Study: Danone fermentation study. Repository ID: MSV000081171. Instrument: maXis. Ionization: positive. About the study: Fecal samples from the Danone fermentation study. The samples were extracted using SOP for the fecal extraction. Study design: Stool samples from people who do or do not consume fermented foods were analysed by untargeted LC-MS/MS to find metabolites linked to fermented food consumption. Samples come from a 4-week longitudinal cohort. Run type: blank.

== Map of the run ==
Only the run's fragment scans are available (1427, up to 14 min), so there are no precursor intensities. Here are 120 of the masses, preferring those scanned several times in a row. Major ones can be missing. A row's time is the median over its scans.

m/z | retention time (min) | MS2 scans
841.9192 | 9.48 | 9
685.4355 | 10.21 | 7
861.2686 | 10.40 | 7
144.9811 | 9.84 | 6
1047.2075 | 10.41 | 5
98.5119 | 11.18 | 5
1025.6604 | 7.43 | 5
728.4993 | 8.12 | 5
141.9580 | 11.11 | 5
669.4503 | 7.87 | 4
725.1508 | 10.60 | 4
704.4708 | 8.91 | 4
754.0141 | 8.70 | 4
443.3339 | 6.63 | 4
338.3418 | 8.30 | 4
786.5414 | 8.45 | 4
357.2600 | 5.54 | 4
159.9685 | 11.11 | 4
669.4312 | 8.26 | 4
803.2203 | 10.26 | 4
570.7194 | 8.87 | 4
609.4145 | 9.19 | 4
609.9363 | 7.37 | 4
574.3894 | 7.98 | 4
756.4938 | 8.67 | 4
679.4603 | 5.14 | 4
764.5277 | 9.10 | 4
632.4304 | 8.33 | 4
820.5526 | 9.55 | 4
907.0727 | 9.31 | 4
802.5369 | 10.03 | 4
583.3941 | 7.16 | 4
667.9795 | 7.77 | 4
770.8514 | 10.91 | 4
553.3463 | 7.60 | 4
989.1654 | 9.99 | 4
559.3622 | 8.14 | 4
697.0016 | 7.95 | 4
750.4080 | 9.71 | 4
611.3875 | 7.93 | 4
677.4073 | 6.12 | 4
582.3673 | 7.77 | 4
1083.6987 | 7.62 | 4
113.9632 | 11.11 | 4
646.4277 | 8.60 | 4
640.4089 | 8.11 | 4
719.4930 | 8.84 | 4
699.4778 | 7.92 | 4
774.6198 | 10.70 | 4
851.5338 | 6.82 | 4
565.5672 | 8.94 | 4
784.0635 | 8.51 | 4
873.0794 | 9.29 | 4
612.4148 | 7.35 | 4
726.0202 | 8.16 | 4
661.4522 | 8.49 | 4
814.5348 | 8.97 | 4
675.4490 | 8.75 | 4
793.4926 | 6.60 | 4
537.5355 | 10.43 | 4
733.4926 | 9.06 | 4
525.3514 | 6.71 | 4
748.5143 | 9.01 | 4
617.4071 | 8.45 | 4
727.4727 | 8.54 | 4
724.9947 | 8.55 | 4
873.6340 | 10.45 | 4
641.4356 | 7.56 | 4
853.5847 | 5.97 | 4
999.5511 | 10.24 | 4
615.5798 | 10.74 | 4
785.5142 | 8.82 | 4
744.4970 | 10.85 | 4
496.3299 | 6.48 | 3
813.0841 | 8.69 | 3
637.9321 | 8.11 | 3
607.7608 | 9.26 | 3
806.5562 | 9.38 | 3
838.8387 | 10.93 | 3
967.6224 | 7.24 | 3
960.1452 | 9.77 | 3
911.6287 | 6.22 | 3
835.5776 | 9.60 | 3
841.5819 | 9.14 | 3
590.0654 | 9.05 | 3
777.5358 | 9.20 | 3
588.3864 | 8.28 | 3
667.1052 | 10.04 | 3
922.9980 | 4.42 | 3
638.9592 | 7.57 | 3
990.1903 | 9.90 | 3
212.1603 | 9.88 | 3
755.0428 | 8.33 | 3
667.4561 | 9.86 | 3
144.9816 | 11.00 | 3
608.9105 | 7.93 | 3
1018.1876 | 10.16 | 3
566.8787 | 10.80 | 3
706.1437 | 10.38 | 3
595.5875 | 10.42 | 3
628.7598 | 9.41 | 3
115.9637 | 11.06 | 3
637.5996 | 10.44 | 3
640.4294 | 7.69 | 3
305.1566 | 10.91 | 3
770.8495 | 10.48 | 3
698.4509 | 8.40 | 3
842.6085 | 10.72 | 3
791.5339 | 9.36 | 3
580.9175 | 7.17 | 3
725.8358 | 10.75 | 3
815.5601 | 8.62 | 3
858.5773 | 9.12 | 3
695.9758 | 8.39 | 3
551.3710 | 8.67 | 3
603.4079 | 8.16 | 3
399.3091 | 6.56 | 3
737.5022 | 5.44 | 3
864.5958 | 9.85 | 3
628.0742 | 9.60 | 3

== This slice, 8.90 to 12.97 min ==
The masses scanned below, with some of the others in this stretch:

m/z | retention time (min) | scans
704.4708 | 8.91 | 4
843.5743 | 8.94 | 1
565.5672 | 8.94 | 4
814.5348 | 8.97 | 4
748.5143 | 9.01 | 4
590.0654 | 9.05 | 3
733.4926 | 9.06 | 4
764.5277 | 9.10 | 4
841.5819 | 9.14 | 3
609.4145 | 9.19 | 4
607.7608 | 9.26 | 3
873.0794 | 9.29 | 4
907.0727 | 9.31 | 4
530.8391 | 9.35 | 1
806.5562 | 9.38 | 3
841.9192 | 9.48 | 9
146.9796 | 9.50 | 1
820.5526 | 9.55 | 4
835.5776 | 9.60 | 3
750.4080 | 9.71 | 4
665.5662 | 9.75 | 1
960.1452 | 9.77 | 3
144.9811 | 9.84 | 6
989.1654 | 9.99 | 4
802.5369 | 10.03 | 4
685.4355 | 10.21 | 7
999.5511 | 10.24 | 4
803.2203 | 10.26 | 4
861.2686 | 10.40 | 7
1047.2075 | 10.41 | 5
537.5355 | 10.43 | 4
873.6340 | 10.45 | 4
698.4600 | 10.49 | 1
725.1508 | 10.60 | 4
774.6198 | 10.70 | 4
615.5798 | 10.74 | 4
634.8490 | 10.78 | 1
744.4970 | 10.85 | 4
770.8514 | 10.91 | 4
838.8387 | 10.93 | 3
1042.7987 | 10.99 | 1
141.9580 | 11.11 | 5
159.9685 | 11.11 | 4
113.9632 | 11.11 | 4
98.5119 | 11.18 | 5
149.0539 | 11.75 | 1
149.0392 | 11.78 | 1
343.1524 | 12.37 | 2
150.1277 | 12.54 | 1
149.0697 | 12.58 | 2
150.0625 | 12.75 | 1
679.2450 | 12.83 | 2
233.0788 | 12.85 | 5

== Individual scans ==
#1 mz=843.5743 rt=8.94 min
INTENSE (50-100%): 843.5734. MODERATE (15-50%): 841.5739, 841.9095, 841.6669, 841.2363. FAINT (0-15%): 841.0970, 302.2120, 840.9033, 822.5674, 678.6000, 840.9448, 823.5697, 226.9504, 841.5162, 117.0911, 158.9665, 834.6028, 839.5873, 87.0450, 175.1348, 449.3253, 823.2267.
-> Mass differences fit HF to 823.5697. Low-mass fragments fit 117.0911 C6H13O2+.

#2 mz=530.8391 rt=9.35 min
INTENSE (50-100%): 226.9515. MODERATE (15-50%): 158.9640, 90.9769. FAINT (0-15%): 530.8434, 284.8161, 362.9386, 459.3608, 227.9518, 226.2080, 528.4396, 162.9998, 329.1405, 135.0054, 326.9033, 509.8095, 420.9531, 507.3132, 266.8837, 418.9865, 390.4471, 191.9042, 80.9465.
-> Reads as inorganic or metal-containing ion.

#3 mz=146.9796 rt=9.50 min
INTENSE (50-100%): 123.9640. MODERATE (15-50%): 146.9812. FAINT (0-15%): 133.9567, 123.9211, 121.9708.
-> Reads as inorganic or metal-containing ion.

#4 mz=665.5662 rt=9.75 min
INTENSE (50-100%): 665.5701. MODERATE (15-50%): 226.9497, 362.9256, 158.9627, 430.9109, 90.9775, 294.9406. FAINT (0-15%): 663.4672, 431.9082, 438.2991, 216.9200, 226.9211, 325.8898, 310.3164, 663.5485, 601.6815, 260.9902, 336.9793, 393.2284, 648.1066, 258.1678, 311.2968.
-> Reads as inorganic or metal-containing ion.

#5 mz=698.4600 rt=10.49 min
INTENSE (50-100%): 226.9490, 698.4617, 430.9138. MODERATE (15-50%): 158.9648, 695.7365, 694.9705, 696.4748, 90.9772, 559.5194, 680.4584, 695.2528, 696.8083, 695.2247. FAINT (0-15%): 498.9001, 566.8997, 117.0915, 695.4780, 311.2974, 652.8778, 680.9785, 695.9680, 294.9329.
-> Low-mass fragments fit 117.0915 C6H13O2+.

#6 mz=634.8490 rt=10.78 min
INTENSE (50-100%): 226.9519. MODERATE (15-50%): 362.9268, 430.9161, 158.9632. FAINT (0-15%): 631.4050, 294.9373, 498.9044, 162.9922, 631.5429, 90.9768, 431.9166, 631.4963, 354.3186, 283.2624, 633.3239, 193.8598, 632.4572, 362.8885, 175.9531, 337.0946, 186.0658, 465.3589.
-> Reads as inorganic or metal-containing ion.

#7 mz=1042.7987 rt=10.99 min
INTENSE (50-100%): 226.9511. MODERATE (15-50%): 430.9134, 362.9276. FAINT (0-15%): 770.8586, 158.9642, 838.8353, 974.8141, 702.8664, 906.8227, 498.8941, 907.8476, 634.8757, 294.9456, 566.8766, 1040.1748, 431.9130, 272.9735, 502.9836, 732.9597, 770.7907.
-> Ion formula probably C64H109NNaO8+. Another ion of the same compound would help confirm this. Much of the strong signal is not assigned to this ion.

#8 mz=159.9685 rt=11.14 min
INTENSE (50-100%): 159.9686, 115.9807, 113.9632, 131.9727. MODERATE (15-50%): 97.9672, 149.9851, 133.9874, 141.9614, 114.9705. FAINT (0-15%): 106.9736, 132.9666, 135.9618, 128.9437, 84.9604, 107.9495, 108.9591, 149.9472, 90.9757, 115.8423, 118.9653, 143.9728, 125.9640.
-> Reads as inorganic or metal-containing ion.

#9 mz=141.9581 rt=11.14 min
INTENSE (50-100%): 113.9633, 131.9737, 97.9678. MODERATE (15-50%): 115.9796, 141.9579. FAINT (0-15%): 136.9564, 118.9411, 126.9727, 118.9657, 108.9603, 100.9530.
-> Reads as inorganic or metal-containing ion.

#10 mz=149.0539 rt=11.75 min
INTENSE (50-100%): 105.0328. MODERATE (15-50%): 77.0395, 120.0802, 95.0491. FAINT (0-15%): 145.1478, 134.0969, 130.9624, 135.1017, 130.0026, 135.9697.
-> No annotation.

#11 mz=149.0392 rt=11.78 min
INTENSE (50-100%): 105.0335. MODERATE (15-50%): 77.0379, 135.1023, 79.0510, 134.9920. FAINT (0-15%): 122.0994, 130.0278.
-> No confident match or formula.

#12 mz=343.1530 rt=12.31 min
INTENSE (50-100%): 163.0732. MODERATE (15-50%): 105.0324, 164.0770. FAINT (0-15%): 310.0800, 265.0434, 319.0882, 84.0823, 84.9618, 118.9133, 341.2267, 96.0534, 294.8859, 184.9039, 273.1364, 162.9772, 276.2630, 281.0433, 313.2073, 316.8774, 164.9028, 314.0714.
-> Ion formula C20H23O5+; adduct and structure open. This scan alone may not settle the call. Much of the strong signal is not assigned to this ion.

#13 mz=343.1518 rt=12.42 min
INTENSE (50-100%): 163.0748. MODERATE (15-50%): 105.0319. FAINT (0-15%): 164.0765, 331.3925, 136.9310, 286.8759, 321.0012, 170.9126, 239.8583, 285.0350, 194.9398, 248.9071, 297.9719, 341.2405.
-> Tentatively Di(propylene glycol) dibenzoate, CC(COCC(C)OC(=O)c1ccccc1)OC(=O)c1ccccc1 or a related isomer (C20H22O5, [M+H]+). This scan alone may not settle the call.
Annotated peaks:
- 163.0748 C10H11O2+
Candidates for C20H22O5 [M+H]+, with the chance of each:
- Di(propylene glycol) dibenzoate, CC(COCC(C)OC(=O)c1ccccc1)OC(=O)c1ccccc1 31%
- 2-(2-benzoyloxypropoxy)propyl benzoate, CC(COC(=O)c1ccccc1)OCC(C)OC(=O)c1ccccc1 8%
- 3-(3-benzoyloxypropoxy)propyl benzoate, O=C(OCCCOCCCOC(=O)c1ccccc1)c1ccccc1 6%
- 2-(1-benzoyloxypropan-2-yloxy)propyl benzoate, CC(COC(=O)c1ccccc1)OC(C)COC(=O)c1ccccc1 5%
- not listed 50%

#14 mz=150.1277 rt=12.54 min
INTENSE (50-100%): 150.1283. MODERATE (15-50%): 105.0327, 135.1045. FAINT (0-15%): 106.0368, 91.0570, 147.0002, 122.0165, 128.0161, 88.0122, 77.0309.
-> Ion formula probably C10H16N+.

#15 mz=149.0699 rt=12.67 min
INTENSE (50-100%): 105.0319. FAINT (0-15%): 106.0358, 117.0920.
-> Ion formula probably C8H9N2O+. This scan alone may not settle the call.

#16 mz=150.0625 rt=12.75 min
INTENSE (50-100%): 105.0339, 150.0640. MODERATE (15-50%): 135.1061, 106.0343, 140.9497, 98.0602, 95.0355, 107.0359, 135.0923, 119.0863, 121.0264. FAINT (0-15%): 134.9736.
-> Low-mass fragments fit 98.0602 C5H8NO+.

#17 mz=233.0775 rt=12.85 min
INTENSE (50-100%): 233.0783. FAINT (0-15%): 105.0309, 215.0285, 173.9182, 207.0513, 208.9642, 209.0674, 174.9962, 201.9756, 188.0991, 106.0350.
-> Ion formula probably C11H14NaO4+. This scan alone may not settle the call.

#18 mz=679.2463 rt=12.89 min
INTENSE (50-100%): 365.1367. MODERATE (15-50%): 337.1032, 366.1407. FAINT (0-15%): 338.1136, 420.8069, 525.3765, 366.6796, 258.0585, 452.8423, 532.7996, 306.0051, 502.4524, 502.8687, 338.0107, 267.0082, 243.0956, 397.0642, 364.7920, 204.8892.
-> Ion formula probably C35H35N8O5S+. This scan alone may not settle the call.
Candidates for C35H34N8O5S [M+H]+, with the chance of each:
- [C-]#[N+]C(=Cc1cc2c(s1)-c1ccc(N(C)CCOC(=O)NCc3ccc(COc4nc(N)nc5nc[nH]c45)cc3)cc1C2(C)C)C(=O)OC 19%
- COC(=O)C(C#N)=Cc1cc2c(s1)-c1ccc(N(C)CCOC(=O)NCc3ccc(COc4nc(N)nc5nc[nH]c45)cc3)cc1C2(C)C 7%
- not listed 74%

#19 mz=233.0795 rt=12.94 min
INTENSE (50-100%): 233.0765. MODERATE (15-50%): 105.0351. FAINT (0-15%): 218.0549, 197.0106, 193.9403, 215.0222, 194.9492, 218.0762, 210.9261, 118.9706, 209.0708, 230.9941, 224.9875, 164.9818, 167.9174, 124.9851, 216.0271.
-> Ion formula probably C11H14NaO4+. This scan alone may not settle the call.

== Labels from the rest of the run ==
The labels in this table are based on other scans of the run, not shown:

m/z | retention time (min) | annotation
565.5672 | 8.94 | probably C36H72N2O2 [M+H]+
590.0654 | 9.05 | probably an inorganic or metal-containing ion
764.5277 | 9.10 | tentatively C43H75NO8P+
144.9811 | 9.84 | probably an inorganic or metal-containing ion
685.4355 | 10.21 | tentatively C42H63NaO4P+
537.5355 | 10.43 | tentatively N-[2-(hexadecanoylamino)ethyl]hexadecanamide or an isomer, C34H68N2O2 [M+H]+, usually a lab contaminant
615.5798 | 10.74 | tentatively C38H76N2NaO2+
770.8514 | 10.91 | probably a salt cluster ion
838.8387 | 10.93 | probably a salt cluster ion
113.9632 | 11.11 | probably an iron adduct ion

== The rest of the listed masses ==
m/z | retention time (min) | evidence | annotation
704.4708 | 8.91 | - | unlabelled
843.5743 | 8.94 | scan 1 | unlabelled
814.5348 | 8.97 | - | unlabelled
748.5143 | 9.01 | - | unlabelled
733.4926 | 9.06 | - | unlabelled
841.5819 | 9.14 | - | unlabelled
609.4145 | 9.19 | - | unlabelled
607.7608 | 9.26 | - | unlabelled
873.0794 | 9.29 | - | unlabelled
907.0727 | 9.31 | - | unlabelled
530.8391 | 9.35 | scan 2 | probably an inorganic or metal-containing ion
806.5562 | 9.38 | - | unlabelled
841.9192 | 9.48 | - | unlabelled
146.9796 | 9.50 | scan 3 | probably an inorganic or metal-containing ion
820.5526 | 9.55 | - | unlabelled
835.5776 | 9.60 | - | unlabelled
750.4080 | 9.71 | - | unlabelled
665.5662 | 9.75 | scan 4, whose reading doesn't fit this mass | unlabelled
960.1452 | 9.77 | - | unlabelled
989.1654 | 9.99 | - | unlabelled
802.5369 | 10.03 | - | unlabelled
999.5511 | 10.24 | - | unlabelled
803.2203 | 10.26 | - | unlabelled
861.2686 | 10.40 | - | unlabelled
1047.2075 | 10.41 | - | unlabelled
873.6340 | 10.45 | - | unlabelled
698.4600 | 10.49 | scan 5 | unlabelled
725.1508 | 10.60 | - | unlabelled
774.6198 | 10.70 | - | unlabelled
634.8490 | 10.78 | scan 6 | probably an inorganic or metal-containing ion
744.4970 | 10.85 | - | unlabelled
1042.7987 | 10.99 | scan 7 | tentatively C64H109NNaO8+ (the spectrum may be mixed)
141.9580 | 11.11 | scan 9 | probably an inorganic or metal-containing ion
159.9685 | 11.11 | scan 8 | probably an inorganic or metal-containing ion
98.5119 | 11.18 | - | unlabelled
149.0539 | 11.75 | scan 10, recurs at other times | unlabelled (perhaps background, or a peak's tail)
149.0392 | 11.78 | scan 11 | unlabelled
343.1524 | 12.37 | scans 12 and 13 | tentatively Di(propylene glycol) dibenzoate or an isomer, C20H22O5 [M+H]+, usually a lab contaminant
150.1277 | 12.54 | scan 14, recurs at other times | tentatively C10H16N+ (perhaps background, or a peak's tail)
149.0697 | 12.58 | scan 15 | tentatively C8H9N2O+
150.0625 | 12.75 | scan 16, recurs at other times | unlabelled (perhaps background, or a peak's tail)
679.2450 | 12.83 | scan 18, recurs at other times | tentatively C35H35N8O5S+ (perhaps background, or a peak's tail)
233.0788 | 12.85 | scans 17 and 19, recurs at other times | tentatively C11H14NaO4+ (perhaps background, or a peak's tail)